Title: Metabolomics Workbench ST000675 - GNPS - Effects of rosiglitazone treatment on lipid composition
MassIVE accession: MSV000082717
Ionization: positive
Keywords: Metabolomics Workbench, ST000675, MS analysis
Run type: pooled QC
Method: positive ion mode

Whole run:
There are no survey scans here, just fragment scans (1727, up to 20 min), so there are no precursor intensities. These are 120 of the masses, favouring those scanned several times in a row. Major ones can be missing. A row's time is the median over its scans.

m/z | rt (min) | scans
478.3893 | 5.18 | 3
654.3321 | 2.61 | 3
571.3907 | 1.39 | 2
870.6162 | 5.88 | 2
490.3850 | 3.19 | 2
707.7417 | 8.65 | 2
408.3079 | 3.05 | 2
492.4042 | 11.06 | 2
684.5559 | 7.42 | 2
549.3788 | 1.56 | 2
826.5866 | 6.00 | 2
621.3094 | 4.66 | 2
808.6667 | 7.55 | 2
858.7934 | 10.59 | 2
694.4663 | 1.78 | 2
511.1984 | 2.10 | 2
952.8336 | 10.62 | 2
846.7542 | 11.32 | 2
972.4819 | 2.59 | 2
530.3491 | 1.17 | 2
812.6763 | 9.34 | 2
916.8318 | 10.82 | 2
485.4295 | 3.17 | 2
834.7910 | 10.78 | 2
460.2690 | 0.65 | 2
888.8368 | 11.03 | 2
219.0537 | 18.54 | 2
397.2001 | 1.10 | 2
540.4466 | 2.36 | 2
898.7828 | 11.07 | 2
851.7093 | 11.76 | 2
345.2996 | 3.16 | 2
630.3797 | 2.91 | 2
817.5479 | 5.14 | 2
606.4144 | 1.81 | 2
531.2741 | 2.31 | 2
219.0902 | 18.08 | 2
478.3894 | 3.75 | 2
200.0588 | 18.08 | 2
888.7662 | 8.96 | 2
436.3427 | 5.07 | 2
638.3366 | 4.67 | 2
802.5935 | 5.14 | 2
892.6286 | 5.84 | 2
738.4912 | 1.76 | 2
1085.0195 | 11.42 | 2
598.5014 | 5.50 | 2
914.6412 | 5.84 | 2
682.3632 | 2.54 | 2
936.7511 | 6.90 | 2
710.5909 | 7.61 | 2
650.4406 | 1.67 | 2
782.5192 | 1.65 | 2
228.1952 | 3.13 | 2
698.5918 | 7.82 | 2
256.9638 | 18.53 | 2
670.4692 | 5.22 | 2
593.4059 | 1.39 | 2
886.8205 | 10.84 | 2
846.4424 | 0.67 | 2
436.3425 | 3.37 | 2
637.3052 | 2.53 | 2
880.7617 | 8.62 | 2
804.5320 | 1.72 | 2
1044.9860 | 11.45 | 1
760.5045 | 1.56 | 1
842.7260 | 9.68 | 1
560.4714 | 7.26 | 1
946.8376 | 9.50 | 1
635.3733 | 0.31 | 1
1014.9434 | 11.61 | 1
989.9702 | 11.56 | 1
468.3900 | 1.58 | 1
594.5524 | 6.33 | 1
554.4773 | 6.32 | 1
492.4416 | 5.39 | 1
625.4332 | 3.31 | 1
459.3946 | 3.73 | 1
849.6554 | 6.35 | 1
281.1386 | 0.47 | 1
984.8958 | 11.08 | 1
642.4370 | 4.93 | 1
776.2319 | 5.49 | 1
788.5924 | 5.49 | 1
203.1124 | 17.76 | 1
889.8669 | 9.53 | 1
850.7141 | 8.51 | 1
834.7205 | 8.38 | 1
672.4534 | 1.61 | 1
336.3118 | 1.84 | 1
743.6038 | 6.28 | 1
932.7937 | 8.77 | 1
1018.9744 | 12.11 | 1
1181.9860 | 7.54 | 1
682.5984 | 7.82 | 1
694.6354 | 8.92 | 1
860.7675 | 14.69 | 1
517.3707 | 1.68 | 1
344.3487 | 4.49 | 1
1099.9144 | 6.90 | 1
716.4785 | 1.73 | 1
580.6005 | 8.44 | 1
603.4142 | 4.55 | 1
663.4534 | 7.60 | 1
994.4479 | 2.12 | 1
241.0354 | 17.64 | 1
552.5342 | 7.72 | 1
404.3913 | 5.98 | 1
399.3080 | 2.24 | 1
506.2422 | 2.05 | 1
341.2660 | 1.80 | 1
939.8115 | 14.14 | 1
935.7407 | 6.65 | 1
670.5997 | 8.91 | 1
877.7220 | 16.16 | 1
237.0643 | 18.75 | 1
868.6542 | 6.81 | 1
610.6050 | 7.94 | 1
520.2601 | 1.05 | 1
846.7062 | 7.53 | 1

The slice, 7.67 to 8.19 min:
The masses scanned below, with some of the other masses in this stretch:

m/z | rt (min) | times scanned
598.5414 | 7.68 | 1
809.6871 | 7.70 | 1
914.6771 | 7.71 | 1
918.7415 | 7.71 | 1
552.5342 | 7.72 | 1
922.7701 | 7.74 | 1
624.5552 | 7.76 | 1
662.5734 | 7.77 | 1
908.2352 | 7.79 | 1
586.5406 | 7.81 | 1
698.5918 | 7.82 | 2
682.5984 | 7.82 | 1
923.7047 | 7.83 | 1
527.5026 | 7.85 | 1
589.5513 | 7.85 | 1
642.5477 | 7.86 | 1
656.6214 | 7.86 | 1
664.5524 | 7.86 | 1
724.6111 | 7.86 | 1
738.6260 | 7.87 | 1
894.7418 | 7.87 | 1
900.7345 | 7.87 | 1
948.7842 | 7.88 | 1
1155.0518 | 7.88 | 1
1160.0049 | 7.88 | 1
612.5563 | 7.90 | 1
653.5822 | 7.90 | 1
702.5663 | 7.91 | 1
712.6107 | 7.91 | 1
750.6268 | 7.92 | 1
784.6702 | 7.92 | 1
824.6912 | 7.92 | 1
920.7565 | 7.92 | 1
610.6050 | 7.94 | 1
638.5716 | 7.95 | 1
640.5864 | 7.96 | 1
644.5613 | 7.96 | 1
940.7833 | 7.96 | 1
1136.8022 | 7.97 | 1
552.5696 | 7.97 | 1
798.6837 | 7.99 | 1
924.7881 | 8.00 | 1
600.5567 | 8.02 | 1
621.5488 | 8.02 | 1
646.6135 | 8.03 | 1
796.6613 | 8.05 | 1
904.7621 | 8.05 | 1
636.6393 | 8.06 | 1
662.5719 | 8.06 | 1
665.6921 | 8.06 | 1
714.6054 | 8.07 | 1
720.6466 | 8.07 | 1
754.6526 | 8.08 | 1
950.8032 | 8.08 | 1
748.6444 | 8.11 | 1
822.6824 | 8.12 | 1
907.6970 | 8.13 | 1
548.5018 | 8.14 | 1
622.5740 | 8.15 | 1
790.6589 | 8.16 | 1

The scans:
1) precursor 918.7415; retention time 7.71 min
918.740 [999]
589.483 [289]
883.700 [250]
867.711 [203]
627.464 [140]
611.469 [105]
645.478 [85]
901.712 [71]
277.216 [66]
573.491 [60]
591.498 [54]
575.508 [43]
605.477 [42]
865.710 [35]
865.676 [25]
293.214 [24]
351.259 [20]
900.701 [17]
Ion formula probably C55H100NO9+.
Peak formulas, by exact mass:
- 918.740: precursor
- 901.712: C55H97O9+ (loss of NH3)
- 883.700: C55H95O8+ (loss of H2O + NH3)
- 645.478: C39H65O7+
- 605.477: C37H65O6+
- 591.498: C37H67O5+
- 589.483: C37H65O5+
- 575.508: C37H67O4+
- 573.491: C37H65O4+
- 277.216: C18H29O2+

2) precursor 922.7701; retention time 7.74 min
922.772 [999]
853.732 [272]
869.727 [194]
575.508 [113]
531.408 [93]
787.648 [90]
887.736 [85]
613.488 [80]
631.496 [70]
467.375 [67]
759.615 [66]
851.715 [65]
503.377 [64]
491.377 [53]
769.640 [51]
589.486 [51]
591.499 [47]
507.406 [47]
Ion formula probably C55H104NO9+. (p = 0.74).
Peak formulas, by exact mass:
- 922.772: precursor
- 887.736: C55H99O8+ (loss of H2O + NH3)
- 869.727: C55H97O7+ (loss of 2 H2O + NH3)
- 851.715: C55H95O6+
- 591.499: C37H67O5+
- 589.486: C37H65O5+
- 575.508: C37H67O4+
- 507.406: C31H55O5+
- 467.375: C28H51O5+

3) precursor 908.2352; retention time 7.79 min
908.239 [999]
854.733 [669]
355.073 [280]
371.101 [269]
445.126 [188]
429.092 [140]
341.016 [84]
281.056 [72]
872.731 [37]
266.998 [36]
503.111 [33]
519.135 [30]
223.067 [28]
Reads as siloxane background ion. A better scan would help confirm this. (p = 0.93)

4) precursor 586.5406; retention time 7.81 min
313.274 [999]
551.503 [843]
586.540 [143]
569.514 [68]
The fragments point to diacylglycerol: DG 16:0_16:0, C35H68O5, [M+NH4]+.
Peak formulas, by exact mass:
- 586.540: precursor
- 569.514: C35H69O5+ (loss of NH3)
- 551.503: C35H67O4+ (loss of H2O + NH3)
- 313.274: C19H37O3+

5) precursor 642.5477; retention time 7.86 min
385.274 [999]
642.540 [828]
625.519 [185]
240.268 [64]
No confident formula. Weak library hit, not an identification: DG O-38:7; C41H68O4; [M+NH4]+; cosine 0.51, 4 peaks.

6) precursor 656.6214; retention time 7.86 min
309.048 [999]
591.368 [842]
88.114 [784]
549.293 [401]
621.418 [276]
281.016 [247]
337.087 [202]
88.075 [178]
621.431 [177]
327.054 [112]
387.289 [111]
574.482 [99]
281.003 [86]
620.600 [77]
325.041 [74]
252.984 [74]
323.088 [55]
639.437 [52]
Ion formula probably C40H82NO5+. A better scan would help confirm this.

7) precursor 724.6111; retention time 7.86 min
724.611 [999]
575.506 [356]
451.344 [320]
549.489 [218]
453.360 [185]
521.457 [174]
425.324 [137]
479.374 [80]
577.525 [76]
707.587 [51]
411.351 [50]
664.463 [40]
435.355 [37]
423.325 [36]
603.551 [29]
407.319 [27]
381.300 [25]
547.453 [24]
Ion formula probably C43H82NO7+. (p = 0.53).
Peak formulas, by exact mass:
- 724.611: precursor
- 707.587: C43H79O7+ (loss of NH3)
- 577.525: C40H67NO+•
- 575.506: C37H67O4+
- 549.489: C35H65O4+
- 521.457: C33H61O4+
- 479.374: C29H51O5+
- 453.360: C27H49O5+
- 451.344: C27H47O5+
- 407.319: C25H43O4+
- 381.300: C23H41O4+

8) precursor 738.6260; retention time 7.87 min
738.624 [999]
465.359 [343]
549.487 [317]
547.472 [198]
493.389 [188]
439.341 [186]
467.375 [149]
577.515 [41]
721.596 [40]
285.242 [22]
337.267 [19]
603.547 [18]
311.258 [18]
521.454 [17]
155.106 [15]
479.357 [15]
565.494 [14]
Ion formula probably C44H84NO7+.
Peak formulas, by exact mass:
- 738.624: precursor
- 721.596: C44H81O7+ (loss of NH3)
- 549.487: C35H65O4+
- 547.472: C35H63O4+
- 493.389: C30H53O5+
- 467.375: C28H51O5+
- 465.359: C28H49O5+
- 439.341: C26H47O5+
- 311.258: C19H35O3+
- 285.242: C17H33O3+
- 155.106: C9H15O2+

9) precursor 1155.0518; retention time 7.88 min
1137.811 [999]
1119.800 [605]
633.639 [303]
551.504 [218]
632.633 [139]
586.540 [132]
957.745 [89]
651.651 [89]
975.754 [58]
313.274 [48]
Ion formula C70H140NO10+; adduct and structure open. Another ion of the same compound would help confirm this. Much of the strong signal is not assigned to this ion.

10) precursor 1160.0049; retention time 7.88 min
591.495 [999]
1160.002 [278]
Appears at about the same time as scan 4, and together they fit one molecule, C35H68O5, as [M+NH4]+ there and [2M+Na]+ here. That would make the ion C70H136NaO10+.

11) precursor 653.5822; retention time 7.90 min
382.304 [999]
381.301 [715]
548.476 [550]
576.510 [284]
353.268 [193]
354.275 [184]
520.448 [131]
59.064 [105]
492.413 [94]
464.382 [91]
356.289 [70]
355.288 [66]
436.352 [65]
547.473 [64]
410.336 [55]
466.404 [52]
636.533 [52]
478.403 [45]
Ion formula C39H77N2O5+; adduct and structure open. Another ion of the same compound would help confirm this.

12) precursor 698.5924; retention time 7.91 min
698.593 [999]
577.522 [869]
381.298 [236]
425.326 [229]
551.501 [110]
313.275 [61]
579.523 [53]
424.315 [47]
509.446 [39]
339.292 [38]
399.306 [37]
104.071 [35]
Ion formula probably C41H80NO7+.
Peak formulas, by exact mass:
- 698.593: precursor
- 577.522: C37H69O4+
- 551.501: C35H67O4+
- 425.326: C25H45O5+
- 339.292: C21H39O3+
- 313.275: C19H37O3+

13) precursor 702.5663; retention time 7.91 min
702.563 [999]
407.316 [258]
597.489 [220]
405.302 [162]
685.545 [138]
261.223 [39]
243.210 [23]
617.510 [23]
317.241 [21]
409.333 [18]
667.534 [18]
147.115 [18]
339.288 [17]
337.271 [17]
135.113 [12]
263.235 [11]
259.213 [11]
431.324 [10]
No confident formula. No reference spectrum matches. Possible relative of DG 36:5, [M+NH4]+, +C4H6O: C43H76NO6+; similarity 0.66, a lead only.

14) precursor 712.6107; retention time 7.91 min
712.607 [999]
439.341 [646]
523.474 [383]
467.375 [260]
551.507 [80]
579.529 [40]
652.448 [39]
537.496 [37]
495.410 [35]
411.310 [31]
Ion formula probably C42H82NO7+.
Peak formulas, by exact mass:
- 712.607: precursor
- 551.507: C35H67O4+
- 523.474: C33H63O4+
- 467.375: C28H51O5+
- 439.341: C26H47O5+
- 411.310: C24H43O5+

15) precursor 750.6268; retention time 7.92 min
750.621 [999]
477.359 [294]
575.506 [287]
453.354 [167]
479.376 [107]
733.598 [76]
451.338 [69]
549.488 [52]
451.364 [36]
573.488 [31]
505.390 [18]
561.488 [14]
Ion formula probably C45H84NO7+.
Peak formulas, by exact mass:
- 750.621: precursor
- 733.598: C45H81O7+ (loss of NH3)
- 575.506: C37H67O4+
- 573.488: C37H65O4+
- 561.488: C36H65O4+
- 549.488: C35H65O4+
- 505.390: C31H53O5+
- 479.376: C29H51O5+
- 477.359: C29H49O5+
- 451.364: C24H51O7+

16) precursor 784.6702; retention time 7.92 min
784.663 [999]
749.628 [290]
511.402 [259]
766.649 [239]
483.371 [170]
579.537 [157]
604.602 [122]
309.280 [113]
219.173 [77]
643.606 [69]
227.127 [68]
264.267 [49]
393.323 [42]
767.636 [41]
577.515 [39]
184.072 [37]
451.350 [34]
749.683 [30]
Likely the lipid HexCer 40:1;O2 (C46H89NO8, [M+H]+). (p = 0.75).
Peak formulas, by exact mass:
- 784.663: precursor
- 749.628: C46H85O7+ (loss of H2O + NH3)
- 643.606: C43H79O3+
- 604.602: C40H78NO2+
- 579.537: C37H71O4+
- 511.402: C30H55O6+
- 483.371: C28H51O6+
- 393.323: C21H45O6+
- 309.280: C20H37O2+

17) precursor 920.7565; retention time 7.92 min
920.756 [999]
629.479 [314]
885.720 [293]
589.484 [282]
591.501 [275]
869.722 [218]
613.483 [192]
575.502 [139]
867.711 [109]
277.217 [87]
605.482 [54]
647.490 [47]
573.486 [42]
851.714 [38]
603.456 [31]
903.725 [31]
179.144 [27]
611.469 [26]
Ion formula probably C55H102NO9+. (p = 0.80). Likely class: Glycerolipids.
Peak formulas, by exact mass:
- 920.756: precursor
- 885.720: C55H97O8+ (loss of H2O + NH3)
- 867.711: C55H95O7+ (loss of 2 H2O + NH3)
- 647.490: C39H67O7+
- 605.482: C37H65O6+
- 591.501: C37H67O5+
- 589.484: C37H65O5+
- 575.502: C37H67O4+
- 573.486: C37H65O4+
- 277.217: C18H29O2+
- 179.144: C12H19O+

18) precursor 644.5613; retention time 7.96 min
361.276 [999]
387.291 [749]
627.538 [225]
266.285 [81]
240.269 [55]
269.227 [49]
Ion formula probably C41H74NO4+.
Peak formulas, by exact mass:
- 627.538: C41H71O4+ (loss of NH3)
- 387.291: C25H39O3+
- 361.276: C23H37O3+
- 269.227: C20H29+
- 266.285: C18H36N+
- 240.269: C16H34N+

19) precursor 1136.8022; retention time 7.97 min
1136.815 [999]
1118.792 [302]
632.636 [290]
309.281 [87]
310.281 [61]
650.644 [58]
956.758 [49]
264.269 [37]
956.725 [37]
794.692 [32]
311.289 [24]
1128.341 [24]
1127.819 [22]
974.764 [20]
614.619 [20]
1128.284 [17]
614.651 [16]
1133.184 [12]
C60H114NO18+; most likely C60H113NO18 as [M+H]+. No structure assigned. (p = 0.93). Likely class: Sphingolipids.
Peak formulas, by exact mass:
- 1136.815: precursor
- 1118.792: C60H112NO17+ (loss of H2O)
- 974.764: C58H104NO10+
- 794.692: C48H92NO7+
- 650.644: C42H84NO3+
- 632.636: C42H82NO2+
- 309.281: C20H37O2+
- 264.269: C18H34N+
Ranked candidates for C60H113NO18 [M+H]+:
- CCCCCCCCCCCCCC=CC(O)C(COC1OC(CO)C(OC2OC(CO)C(OC3OC(CO)C(O)C(O)C3O)C(O)C2O)C(O)C1O)NC(=O)CCCCCCCCCCCCCCCCCCCCCCC: 8%
- CCCCCCCCCCCCCC=CC(O)C(COC1OC(CO)C(O)C(OC2OC(CO)C(O)C(O)C2O)C1OC1OC(CO)C(O)C(O)C1O)NC(=O)CCCCCCCCCCCCCCCCCCCCCCC: 6%
- CCCCCCCCCCCCCC=CC(O)C(COC1OC(COC2OC(CO)C(OC3OC(CO)C(O)C(O)C3O)C(O)C2O)C(O)C(O)C1O)NC(=O)CCCCCCCCCCCCCCCCCCCCCCC: 3%
- none of these: 83%

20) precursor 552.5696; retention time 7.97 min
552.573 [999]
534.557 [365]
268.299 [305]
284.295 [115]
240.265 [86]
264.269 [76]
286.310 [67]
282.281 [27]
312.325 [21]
Ion formula probably C36H74NO2+. This spectrum alone may not be enough to confirm it.

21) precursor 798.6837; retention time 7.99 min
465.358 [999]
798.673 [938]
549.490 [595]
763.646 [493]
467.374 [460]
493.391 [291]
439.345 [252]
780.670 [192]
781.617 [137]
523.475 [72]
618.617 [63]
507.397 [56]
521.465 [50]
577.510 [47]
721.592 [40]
Ion formula C47H92NO8+; adduct and structure open. (p = 0.93). Likely class: Sphingolipids. A better scan would help confirm this.
Peak formulas, by exact mass:
- 780.670: C47H90NO7+ (loss of H2O)
- 763.646: C47H87O7+ (loss of H2O + NH3)
- 618.617: C41H80NO2+
- 549.490: C35H65O4+
- 523.475: C33H63O4+
- 467.374: C28H51O5+
- 439.345: C26H47O5+

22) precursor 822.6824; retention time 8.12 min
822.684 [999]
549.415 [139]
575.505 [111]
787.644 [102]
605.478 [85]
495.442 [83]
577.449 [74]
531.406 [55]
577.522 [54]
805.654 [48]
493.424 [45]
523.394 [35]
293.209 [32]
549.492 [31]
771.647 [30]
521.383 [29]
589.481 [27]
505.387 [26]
Ion formula probably C49H92NO8+.
Peak formulas, by exact mass:
- 822.684: precursor
- 805.654: C49H89O8+ (loss of NH3)
- 787.644: C49H87O7+ (loss of H2O + NH3)
- 605.478: C37H65O6+
- 589.481: C37H65O5+
- 577.522: C37H69O4+
- 577.449: C35H61O6+
- 575.505: C37H67O4+
- 549.492: C35H65O4+
- 549.415: C33H57O6+
- 521.383: C31H53O6+
- 505.387: C31H53O5+
- 495.442: C31H59O4+
- 493.424: C31H57O4+

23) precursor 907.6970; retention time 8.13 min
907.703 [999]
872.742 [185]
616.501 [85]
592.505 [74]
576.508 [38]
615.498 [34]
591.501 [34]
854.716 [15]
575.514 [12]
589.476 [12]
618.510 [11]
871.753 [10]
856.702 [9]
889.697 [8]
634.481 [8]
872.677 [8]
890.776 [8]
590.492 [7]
Ion formula probably C55H96NaO8+. Another ion of the same compound would help confirm this.

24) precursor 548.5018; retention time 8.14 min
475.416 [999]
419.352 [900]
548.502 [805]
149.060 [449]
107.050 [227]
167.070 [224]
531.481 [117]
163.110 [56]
Likely Irganox 1076, CCCCCCCCCCCCCCCCCCOC(=O)CCc1cc(C(C)(C)C)c(O)c(C(C)(C)C)c1 or a close isomer (C35H62O3, [M+NH4]+). (p = 0.87). Likely class: Fatty Acyls.
Peak formulas, by exact mass:
- 548.502: precursor
- 531.481: C35H63O3+ (loss of NH3)
- 475.416: C31H55O3+ (loss of C4H11N)
- 419.352: C27H47O3+
- 167.070: C9H11O3+
- 149.060: C9H9O2+
- 107.050: C7H7O+
Ranked candidates for C35H62O3 [M+NH4]+:
- Irganox 1076, CCCCCCCCCCCCCCCCCCOC(=O)CCc1cc(C(C)(C)C)c(O)c(C(C)(C)C)c1: 39%
- octadecyl 3-(2,3-ditert-butyl-4-hydroxyphenyl)propanoate, CCCCCCCCCCCCCCCCCCOC(=O)CCc1ccc(O)c(C(C)(C)C)c1C(C)(C)C: 3%
- none of these: 58%

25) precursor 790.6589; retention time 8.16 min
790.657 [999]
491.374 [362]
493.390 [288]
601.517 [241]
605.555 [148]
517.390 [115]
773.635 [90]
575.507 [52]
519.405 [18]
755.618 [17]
Ion formula probably C48H88NO7+.
Peak formulas, by exact mass:
- 790.657: precursor
- 773.635: C48H85O7+ (loss of NH3)
- 755.618: C48H83O6+ (loss of H2O + NH3)
- 605.555: C39H73O4+
- 575.507: C37H67O4+
- 519.405: C32H55O5+
- 517.390: C32H53O5+
- 493.390: C30H53O5+
- 491.374: C30H51O5+

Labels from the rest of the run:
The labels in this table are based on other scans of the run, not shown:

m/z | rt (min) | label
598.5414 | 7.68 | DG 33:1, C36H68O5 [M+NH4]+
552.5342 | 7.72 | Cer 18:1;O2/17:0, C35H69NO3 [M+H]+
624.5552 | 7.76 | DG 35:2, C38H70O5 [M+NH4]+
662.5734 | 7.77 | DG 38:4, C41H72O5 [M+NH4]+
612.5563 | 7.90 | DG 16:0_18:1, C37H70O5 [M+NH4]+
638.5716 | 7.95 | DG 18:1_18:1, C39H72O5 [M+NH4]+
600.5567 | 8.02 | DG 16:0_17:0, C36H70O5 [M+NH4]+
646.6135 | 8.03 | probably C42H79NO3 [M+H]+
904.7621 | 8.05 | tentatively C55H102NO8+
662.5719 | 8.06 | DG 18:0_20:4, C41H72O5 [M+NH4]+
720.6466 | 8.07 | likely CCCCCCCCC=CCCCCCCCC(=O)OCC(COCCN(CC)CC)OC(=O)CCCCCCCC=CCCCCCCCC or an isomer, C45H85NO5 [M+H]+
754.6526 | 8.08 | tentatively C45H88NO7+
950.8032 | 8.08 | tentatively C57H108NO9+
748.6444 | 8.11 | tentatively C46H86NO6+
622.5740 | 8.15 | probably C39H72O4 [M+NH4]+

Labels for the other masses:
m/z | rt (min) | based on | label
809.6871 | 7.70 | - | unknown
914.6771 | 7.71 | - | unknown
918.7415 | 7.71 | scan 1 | tentatively C55H100NO9+
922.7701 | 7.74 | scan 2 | tentatively C55H104NO9+
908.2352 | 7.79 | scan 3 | probably a siloxane background ion
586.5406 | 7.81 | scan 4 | DG 16:0_16:0, C35H68O5 [M+NH4]+
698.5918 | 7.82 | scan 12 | tentatively C41H80NO7+
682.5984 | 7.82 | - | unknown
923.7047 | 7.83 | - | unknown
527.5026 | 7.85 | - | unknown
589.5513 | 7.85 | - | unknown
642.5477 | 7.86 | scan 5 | unknown
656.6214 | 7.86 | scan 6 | tentatively C40H82NO5+
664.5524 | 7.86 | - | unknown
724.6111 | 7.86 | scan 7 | tentatively C43H82NO7+
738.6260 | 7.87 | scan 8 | tentatively C44H84NO7+
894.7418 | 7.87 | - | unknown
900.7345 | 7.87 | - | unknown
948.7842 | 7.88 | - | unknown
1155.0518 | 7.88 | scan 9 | probably C70H140NO10+ (the spectrum may be mixed)
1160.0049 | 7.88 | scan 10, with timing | probably [2M+Na]+ of the molecule that gives 586.5406 (DG 16:0_16:0)
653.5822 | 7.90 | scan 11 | probably C39H77N2O5+
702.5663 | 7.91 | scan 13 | unknown
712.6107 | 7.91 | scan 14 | tentatively C42H82NO7+
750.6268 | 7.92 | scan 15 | tentatively C45H84NO7+
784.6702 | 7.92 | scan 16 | likely HexCer 40:1;O2, C46H89NO8 [M+H]+
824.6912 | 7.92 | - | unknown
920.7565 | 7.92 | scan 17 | tentatively C55H102NO9+
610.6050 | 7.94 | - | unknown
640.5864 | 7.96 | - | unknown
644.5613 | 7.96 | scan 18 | tentatively C41H74NO4+
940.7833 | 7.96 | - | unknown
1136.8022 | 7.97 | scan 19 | probably C60H113NO18 [M+H]+
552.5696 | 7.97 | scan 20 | tentatively C36H74NO2+
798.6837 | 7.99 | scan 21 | probably C47H92NO8+
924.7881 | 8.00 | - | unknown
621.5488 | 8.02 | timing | probably [M+H]+ of the molecule that gives 638.5716 (DG 18:1_18:1)
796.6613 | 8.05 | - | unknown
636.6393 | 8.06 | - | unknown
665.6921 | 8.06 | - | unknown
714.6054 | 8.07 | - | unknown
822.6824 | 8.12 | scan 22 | tentatively C49H92NO8+
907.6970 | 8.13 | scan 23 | tentatively C55H96NaO8+
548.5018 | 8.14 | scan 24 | likely Irganox 1076 or an isomer, C35H62O3 [M+NH4]+, usually a lab contaminant
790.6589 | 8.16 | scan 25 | tentatively C48H88NO7+

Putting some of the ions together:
- At 7.81 min, 2 masses probably come from one molecule, DG 16:0_16:0 (C35H68O5): 586.5406 [M+NH4]+ and 1160.0049 [2M+Na]+.
- At 7.95 min, 2 masses probably come from one molecule, DG 18:1_18:1 (C39H72O5): 638.5716 [M+NH4]+ and 621.5488 [M+H]+.